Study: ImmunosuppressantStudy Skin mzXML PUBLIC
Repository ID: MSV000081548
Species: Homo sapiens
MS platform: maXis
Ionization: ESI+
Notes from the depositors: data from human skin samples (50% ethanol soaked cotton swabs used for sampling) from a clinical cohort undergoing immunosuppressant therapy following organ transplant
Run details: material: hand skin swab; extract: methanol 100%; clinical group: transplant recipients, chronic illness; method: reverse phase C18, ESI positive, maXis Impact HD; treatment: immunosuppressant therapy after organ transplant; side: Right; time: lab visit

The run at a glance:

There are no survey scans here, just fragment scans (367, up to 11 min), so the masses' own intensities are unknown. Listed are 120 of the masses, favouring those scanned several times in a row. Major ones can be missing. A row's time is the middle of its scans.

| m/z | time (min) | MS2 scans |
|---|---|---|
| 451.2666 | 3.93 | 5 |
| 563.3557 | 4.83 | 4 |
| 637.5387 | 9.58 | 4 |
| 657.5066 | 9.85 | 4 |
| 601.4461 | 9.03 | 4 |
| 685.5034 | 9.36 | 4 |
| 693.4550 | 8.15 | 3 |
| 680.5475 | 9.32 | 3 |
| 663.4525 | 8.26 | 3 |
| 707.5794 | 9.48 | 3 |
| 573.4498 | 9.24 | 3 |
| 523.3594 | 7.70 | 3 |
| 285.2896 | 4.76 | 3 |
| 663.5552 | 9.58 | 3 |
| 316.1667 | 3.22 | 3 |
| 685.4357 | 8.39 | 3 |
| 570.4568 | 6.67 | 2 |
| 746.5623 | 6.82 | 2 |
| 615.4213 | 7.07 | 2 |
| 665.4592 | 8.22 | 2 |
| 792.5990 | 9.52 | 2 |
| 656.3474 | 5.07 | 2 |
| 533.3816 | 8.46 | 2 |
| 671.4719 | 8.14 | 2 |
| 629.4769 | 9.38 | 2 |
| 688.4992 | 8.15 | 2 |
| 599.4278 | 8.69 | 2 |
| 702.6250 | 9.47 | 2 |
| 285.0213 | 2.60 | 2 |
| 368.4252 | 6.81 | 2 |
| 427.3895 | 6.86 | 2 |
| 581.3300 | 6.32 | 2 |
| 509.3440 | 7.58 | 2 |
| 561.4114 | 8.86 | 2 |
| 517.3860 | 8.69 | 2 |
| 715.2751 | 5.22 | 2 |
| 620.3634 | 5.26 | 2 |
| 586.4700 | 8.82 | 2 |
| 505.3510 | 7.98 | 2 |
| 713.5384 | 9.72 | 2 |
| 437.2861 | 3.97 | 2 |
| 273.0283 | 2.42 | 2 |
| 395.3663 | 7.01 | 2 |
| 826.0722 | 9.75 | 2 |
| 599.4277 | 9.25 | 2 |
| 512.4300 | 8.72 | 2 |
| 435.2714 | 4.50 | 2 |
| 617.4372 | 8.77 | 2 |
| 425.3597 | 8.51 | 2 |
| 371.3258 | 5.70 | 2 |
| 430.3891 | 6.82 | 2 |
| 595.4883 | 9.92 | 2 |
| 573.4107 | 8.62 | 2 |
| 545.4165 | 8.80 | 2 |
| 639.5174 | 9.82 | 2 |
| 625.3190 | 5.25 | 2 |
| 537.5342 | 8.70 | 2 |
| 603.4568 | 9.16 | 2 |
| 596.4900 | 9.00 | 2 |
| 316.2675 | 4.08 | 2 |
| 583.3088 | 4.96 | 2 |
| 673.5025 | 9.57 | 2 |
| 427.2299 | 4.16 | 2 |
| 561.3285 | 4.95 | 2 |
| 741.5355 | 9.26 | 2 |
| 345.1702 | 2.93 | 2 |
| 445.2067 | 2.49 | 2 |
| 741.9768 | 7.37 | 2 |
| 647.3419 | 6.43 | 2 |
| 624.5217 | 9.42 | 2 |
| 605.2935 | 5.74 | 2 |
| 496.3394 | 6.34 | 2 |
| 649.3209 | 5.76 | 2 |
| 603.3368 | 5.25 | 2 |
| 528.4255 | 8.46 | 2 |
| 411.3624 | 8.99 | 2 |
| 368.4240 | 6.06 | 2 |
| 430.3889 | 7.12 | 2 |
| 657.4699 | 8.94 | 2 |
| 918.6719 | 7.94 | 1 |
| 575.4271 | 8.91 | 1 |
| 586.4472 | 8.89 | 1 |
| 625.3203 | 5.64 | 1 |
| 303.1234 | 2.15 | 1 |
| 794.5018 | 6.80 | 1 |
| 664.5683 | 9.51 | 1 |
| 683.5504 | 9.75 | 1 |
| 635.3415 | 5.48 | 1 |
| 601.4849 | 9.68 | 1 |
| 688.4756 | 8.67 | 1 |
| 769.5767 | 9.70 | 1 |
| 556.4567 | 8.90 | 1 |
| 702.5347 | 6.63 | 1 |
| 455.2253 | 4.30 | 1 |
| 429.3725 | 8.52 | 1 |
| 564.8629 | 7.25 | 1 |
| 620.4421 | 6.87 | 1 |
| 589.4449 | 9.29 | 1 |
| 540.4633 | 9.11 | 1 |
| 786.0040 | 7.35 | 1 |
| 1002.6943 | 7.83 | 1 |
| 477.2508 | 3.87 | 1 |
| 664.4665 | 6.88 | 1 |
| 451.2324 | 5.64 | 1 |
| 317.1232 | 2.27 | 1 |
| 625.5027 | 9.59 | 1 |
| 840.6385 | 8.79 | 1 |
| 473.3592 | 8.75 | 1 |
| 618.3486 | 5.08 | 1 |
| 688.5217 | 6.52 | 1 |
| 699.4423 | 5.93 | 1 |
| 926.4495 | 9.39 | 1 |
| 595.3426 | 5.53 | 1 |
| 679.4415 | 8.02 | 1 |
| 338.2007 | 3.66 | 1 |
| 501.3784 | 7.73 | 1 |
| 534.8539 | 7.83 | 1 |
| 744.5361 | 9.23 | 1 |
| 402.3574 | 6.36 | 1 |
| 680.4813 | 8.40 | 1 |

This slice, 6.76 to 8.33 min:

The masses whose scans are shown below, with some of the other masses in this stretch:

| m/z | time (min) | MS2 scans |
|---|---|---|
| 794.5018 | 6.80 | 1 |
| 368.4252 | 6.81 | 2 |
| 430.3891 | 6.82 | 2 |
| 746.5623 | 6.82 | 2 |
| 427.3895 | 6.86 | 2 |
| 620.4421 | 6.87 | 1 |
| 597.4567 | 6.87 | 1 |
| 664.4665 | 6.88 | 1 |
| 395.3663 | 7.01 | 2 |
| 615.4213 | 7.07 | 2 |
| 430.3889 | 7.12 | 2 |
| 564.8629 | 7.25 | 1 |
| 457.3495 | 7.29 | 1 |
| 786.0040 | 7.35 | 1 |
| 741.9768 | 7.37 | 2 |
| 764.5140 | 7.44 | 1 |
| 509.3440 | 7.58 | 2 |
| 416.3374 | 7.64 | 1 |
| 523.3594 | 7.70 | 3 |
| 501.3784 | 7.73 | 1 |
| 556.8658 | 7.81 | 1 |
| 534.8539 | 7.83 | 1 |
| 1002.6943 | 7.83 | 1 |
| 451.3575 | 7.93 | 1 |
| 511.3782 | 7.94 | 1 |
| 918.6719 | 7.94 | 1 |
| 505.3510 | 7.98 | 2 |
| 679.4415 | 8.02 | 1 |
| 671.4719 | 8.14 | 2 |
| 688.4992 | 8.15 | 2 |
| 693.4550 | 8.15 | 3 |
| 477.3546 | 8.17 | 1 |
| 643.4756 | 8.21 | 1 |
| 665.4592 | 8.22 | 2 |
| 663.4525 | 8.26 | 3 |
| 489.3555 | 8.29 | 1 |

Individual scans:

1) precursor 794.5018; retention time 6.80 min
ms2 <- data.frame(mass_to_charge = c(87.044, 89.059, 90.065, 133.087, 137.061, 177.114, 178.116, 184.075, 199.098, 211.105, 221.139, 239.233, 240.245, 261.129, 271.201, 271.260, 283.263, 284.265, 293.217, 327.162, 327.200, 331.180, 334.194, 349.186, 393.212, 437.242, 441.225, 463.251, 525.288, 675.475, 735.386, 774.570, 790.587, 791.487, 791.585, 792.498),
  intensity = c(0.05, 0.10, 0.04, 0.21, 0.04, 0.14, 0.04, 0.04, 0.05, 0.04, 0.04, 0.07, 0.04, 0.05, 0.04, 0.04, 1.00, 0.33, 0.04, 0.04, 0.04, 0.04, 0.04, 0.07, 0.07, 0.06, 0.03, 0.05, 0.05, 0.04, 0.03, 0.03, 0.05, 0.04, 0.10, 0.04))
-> Small ions: 133.087 C6H13O3+, 89.059 C4H9O2+, 87.044 C4H7O2+. Often a marker: 133.087 (polyethylene glycol unit); isomers are possible.

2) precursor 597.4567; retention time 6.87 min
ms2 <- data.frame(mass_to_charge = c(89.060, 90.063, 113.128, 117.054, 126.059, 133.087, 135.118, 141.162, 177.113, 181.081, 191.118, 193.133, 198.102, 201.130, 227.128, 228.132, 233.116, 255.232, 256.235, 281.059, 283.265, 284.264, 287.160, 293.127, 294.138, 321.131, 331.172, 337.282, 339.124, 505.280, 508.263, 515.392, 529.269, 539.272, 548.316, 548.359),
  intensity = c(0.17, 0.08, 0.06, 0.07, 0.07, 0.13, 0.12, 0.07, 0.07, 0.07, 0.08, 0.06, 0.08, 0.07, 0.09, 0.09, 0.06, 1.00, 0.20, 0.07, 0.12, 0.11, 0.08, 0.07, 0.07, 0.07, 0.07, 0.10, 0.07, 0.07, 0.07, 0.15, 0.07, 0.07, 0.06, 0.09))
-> Best ion formula, uncertain: C31H65O10+. The call may need more than this one scan.
Chance of each structure for C31H64O10 [M+H]+: CCCCOC(C)COC(C)COC(C)COC(C)COC(C)COC(C)COC(C)COC(C)COC(C)CO: 9% | CCCCOCC(C)OCC(C)OCC(C)OCC(C)OCC(C)OCC(C)OCC(C)OCC(C)OCC(C)O: 8% | other: 83%
Peak assignments: 515.392 C29H55O7+ | 255.232 C16H31O2+ | 233.116 C14H17O3+ | 227.128 C12H19O4+ | 177.113 C8H17O4+ | 135.118 C10H15+ | 133.087 C6H13O3+ | 117.054 C5H9O3+ | 89.060 C4H9O2+

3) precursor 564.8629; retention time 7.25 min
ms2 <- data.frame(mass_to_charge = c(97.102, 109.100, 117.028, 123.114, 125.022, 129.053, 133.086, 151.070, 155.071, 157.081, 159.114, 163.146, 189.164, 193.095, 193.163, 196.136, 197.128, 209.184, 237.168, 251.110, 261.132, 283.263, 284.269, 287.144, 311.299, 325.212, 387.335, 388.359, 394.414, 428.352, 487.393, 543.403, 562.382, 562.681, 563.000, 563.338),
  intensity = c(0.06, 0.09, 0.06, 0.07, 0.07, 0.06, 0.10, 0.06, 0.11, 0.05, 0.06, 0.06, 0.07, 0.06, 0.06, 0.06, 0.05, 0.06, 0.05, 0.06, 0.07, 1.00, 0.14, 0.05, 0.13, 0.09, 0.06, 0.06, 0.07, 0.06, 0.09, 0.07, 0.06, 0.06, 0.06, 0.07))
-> Small ions: 155.071 C8H11O3+, 97.102 C7H13+.

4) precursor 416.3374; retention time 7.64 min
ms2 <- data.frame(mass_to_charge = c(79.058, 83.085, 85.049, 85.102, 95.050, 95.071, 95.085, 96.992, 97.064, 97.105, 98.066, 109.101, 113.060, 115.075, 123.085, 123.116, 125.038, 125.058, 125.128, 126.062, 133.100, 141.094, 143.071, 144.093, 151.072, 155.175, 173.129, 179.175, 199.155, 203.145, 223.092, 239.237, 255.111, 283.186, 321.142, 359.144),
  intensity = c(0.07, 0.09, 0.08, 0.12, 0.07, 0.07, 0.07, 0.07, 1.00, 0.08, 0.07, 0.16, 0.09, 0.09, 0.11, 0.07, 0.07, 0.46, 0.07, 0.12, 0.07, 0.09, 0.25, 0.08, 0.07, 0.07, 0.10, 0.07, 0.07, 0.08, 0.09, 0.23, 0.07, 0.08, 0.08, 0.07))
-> Best ion formula, uncertain: C23H46NO5+.
Peak assignments: 239.237 C16H31O+ (loss of C7H15NO4) | 143.071 C7H11O3+ | 123.116 C9H15+ | 115.075 C6H11O2+ | 113.060 C6H9O2+ | 109.101 C8H13+ | 97.064 C6H9O+ | 96.992 C4HO3+ | 95.085 C7H11+ | 95.050 C6H7O+ | 85.102 C6H13+ | 83.085 C6H11+

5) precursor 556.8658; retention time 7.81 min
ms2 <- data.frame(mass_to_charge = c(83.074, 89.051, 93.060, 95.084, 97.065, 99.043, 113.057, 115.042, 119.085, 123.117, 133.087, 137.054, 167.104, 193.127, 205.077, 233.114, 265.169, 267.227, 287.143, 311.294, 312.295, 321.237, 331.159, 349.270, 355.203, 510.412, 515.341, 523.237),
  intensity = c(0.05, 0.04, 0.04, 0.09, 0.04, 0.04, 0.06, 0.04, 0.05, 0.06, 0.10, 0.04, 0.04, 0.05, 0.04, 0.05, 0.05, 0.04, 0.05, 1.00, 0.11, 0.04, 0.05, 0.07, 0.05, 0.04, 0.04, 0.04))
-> Small ions: 133.087 C6H13O3+, 123.117 C9H15+, 119.085 C9H11+.

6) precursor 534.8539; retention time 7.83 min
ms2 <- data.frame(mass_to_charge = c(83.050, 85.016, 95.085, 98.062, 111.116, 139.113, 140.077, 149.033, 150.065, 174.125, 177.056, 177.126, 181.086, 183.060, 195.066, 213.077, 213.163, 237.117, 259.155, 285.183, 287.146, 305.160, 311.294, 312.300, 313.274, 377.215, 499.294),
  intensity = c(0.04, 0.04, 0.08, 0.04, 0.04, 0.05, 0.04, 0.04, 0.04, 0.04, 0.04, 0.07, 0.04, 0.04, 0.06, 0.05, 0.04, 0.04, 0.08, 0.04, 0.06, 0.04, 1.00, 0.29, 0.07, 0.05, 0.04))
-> Small ions: 139.113 C9H15O+, 95.085 C7H11+.

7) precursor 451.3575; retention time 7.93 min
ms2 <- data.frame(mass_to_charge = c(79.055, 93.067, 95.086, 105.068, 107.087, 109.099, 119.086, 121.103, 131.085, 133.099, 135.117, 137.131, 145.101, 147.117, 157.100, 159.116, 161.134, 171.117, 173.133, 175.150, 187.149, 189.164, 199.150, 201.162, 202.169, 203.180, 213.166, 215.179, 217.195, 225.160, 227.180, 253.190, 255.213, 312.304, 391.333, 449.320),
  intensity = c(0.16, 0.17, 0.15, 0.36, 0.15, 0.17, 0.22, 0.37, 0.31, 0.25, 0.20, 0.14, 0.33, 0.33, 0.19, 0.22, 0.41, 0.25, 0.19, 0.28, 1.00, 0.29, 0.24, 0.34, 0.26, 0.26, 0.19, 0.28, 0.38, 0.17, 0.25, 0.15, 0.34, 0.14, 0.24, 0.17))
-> Ion formula C31H47O2+; adduct and structure open.
Peak assignments: 227.180 C17H23+ | 217.195 C16H25+ | 215.179 C16H23+ | 203.180 C15H23+ | 199.150 C15H19+ | 189.164 C14H21+ | 187.149 C14H19+ | 173.133 C13H17+ | 171.117 C13H15+ | 157.100 C12H13+ | 147.117 C11H15+ | 145.101 C11H13+ | 135.117 C10H15+ | 131.085 C10H11+ | 119.086 C9H11+ | 107.087 C8H11+ | 95.086 C7H11+ | 79.055 C6H7+

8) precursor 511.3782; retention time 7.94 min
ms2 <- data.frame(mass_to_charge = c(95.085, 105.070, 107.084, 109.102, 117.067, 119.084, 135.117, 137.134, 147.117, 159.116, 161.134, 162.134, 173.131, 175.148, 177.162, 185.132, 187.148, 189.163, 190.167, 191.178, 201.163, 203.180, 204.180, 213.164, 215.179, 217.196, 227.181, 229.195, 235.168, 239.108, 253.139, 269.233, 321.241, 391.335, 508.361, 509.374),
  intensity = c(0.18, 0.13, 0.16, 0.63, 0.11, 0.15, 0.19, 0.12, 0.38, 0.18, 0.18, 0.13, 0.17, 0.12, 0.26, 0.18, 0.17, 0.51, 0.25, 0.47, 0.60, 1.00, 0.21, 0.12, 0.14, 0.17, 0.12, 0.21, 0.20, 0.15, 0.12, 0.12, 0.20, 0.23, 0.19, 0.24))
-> Ion formula C33H51O4+; adduct and structure open.
Peak assignments: 391.335 C29H43+ (loss of C4H8O4) | 321.241 C20H33O3+ (loss of C13H18O) | 239.108 C16H15O2+ | 229.195 C17H25+ | 227.181 C17H23+ | 217.196 C16H25+ | 215.179 C16H23+ | 213.164 C16H21+ | 203.180 C15H23+ | 201.163 C15H21+ | 189.163 C14H21+ | 187.148 C14H19+ | 185.132 C14H17+ | 175.148 C13H19+ | 161.134 C12H17+ | 147.117 C11H15+ | 135.117 C10H15+ | 109.102 C8H13+ | 105.070 C8H9+ | 95.085 C7H11+

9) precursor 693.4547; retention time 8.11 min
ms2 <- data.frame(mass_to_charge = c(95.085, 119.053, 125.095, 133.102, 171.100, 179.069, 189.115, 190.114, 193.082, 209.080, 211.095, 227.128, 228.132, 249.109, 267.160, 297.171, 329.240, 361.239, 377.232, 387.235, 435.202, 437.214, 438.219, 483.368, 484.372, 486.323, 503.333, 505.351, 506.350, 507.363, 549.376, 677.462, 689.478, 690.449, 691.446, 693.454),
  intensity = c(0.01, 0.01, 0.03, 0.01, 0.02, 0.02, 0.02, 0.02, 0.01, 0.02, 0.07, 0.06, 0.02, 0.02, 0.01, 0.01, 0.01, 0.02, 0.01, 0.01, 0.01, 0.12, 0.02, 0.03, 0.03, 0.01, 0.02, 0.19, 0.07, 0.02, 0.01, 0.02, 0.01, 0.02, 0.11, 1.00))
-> Best ion formula, uncertain: C37H66NaO10+.
Peak assignments: 693.454 C37H66NaO10+ (precursor) | 507.363 C28H52NaO6+ (loss of C9H14O4) | 503.333 C28H48NaO6+ (loss of C9H18O4) | 437.214 C21H34NaO8+ | 435.202 C21H32NaO8+ | 387.235 C18H36NaO7+ | 361.239 C22H33O4+ | 297.171 C16H25O5+ | 267.160 C15H23O4+ | 249.109 C12H18NaO4+ | 227.128 C12H19O4+ | 209.080 C11H13O4+ | 179.069 C8H12NaO3+ | 171.100 C7H16NaO3+ | 133.102 C10H13+ | 125.095 C6H14NaO+ | 95.085 C7H11+

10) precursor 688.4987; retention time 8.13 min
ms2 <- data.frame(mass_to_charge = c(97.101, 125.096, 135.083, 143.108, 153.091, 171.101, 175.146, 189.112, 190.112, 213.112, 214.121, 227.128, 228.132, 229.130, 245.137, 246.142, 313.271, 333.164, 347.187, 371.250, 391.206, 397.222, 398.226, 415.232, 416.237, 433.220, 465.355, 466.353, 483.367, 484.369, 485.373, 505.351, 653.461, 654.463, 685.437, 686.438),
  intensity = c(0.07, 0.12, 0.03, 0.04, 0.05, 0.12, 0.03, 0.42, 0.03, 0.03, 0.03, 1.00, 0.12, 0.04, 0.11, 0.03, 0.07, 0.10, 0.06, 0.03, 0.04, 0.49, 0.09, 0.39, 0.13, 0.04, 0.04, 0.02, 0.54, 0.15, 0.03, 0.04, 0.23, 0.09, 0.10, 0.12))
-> Best ion formula, uncertain: C37H70NO10+.
Peak assignments: 653.461 C37H65O9+ (loss of H2O + NH3) | 483.367 C28H51O6+ | 415.232 C21H35O8+ | 347.187 C20H27O5+ | 227.128 C12H19O4+ | 189.112 C9H17O4+ | 171.101 C9H15O3+ | 153.091 C9H13O2+ | 125.096 C8H13O+ | 97.101 C7H13+

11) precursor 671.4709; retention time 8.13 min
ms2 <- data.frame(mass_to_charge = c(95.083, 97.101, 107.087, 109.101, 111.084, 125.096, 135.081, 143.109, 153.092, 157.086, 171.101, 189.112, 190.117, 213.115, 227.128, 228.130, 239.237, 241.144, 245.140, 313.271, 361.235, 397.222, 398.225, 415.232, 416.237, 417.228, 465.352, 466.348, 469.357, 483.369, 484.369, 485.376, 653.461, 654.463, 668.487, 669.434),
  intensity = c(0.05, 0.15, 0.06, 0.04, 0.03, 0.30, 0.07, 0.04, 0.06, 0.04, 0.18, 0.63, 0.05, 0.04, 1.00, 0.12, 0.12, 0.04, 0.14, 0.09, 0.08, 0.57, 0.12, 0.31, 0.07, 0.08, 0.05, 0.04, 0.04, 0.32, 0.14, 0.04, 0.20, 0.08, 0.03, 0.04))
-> Best ion formula, uncertain: C37H67O10+.
Peak assignments: 653.461 C37H65O9+ (loss of H2O) | 483.369 C28H51O6+ (loss of C9H16O4) | 415.232 C21H35O8+ | 397.222 C21H33O7+ | 245.140 C12H21O5+ | 239.237 C16H31O+ | 227.128 C12H19O4+ | 189.112 C9H17O4+ | 171.101 C9H15O3+ | 157.086 C8H13O3+ | 153.092 C9H13O2+ | 135.081 C9H11O+ | 125.096 C8H13O+ | 109.101 C8H13+ | 107.087 C8H11+ | 97.101 C7H13+

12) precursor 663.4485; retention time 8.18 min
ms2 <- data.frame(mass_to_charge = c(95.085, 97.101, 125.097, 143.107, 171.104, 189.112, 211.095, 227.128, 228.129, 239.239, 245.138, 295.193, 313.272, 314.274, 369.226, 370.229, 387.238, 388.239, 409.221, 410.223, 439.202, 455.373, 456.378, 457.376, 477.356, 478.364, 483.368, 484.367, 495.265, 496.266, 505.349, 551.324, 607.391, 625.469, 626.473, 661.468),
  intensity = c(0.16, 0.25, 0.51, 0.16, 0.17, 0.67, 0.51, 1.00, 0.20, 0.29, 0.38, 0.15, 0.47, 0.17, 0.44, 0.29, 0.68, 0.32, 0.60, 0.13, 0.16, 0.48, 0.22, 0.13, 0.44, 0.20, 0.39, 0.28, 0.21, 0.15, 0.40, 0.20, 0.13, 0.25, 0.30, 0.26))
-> Best ion formula, uncertain: C42H64O4P+. This scan alone may not settle the call.

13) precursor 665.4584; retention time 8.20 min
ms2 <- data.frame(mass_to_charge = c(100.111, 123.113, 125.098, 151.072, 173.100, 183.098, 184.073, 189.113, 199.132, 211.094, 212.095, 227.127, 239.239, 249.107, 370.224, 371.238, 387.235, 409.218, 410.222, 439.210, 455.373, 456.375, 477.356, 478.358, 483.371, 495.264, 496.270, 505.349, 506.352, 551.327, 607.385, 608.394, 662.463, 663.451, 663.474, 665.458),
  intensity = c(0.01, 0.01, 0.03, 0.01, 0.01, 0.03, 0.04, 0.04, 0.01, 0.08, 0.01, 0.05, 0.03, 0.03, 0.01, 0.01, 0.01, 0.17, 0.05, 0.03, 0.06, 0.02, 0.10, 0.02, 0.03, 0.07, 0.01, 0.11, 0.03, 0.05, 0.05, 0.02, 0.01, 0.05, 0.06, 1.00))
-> Best ion formula, uncertain: C36H66NaO9+.
Peak assignments: 665.458 C36H66NaO9+ (precursor) | 607.385 C32H56NaO9+ (loss of C4H10) | 505.349 C28H50NaO6+ (loss of C8H16O3) | 483.371 C28H51O6+ (loss of C8H15NaO3) | 409.218 C20H34NaO7+ | 239.239 C16H31O+ | 211.094 C9H16NaO4+ | 199.132 C9H20NaO3+ | 189.113 C9H17O4+ | 183.098 C8H16NaO3+

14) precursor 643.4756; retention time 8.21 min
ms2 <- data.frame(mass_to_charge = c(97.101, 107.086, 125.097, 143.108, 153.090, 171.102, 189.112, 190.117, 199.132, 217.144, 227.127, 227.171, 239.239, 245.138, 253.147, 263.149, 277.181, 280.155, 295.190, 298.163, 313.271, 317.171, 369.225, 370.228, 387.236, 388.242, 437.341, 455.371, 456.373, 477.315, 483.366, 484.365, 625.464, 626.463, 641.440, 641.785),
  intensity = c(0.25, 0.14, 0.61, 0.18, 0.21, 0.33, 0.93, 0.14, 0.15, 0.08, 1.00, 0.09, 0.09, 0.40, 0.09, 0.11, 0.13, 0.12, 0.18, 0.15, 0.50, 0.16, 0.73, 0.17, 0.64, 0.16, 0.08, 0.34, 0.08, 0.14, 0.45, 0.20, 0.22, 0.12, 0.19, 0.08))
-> Likely formula C36H66O9 ([M+H]+, ion C36H67O9+).
Peak assignments: 625.464 C36H65O8+ (loss of H2O) | 483.366 C28H51O6+ (loss of C8H16O3) | 455.371 C27H51O5+ (loss of C9H16O4) | 387.236 C20H35O7+ | 369.225 C20H33O6+ | 295.190 C17H27O4+ | 277.181 C17H25O3+ | 263.149 C12H23O6+ | 245.138 C12H21O5+ | 227.127 C12H19O4+ | 217.144 C11H21O4+ | 199.132 C11H19O3+ | 189.112 C9H17O4+ | 171.102 C9H15O3+ | 125.097 C8H13O+ | 107.086 C8H11+ | 97.101 C7H13+

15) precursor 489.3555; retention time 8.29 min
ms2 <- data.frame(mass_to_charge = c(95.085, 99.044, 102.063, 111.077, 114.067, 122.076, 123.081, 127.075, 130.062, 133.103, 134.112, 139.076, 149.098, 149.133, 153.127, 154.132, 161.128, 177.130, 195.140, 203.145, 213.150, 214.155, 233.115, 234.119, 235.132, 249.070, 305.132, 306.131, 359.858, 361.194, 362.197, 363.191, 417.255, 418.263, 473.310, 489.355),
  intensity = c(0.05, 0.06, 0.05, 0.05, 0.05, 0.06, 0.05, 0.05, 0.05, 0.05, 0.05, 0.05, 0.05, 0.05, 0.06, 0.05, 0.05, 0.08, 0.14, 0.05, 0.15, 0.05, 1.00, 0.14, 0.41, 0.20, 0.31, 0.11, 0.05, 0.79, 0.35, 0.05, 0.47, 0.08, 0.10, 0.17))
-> Best ion formula, uncertain: C28H50NaO5+. Some main peaks are unassigned, so the spectrum may be mixed.

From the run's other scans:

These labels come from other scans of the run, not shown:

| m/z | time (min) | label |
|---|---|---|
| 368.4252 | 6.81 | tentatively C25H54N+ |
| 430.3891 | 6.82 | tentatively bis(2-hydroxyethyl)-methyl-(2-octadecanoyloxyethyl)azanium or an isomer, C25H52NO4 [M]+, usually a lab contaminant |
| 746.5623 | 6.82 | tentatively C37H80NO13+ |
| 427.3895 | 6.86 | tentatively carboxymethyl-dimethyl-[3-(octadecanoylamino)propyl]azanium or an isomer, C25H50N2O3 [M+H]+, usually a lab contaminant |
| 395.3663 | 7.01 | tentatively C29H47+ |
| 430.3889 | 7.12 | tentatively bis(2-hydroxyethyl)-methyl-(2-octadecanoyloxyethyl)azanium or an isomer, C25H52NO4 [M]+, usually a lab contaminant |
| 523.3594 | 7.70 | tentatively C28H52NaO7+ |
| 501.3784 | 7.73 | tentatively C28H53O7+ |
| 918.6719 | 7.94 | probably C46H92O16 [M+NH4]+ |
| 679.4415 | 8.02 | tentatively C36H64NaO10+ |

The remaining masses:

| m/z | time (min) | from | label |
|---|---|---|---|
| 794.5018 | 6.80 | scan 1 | unknown |
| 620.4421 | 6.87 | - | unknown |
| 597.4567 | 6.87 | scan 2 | tentatively C31H65O10+ |
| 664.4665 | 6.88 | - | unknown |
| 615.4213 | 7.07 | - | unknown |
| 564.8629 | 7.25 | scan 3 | unknown |
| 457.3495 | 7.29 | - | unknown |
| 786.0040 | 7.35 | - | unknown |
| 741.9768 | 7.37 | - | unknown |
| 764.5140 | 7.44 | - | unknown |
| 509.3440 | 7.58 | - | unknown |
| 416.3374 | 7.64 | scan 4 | tentatively C23H46NO5+ |
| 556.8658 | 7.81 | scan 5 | unknown |
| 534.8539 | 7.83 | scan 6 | unknown |
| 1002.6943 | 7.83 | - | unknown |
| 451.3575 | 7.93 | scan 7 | C31H47O2+ |
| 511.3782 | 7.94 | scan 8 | C33H51O4+ |
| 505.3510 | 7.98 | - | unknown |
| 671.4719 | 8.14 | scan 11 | tentatively C37H67O10+ |
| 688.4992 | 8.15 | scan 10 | tentatively C37H70NO10+ |
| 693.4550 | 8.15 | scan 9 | tentatively C37H66NaO10+ |
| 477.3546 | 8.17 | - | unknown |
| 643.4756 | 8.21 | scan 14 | probably C36H66O9 [M+H]+ |
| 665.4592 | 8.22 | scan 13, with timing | probably [M+Na]+ of the molecule that gives 643.4756 (C36H66O9) |
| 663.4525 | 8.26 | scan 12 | tentatively C42H64O4P+ |
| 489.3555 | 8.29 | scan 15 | tentatively C28H50NaO5+ (the spectrum may be mixed) |

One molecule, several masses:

- At 8.21 min, 2 masses probably come from one molecule, C36H66O9: 643.4756 [M+H]+ and 665.4592 [M+Na]+.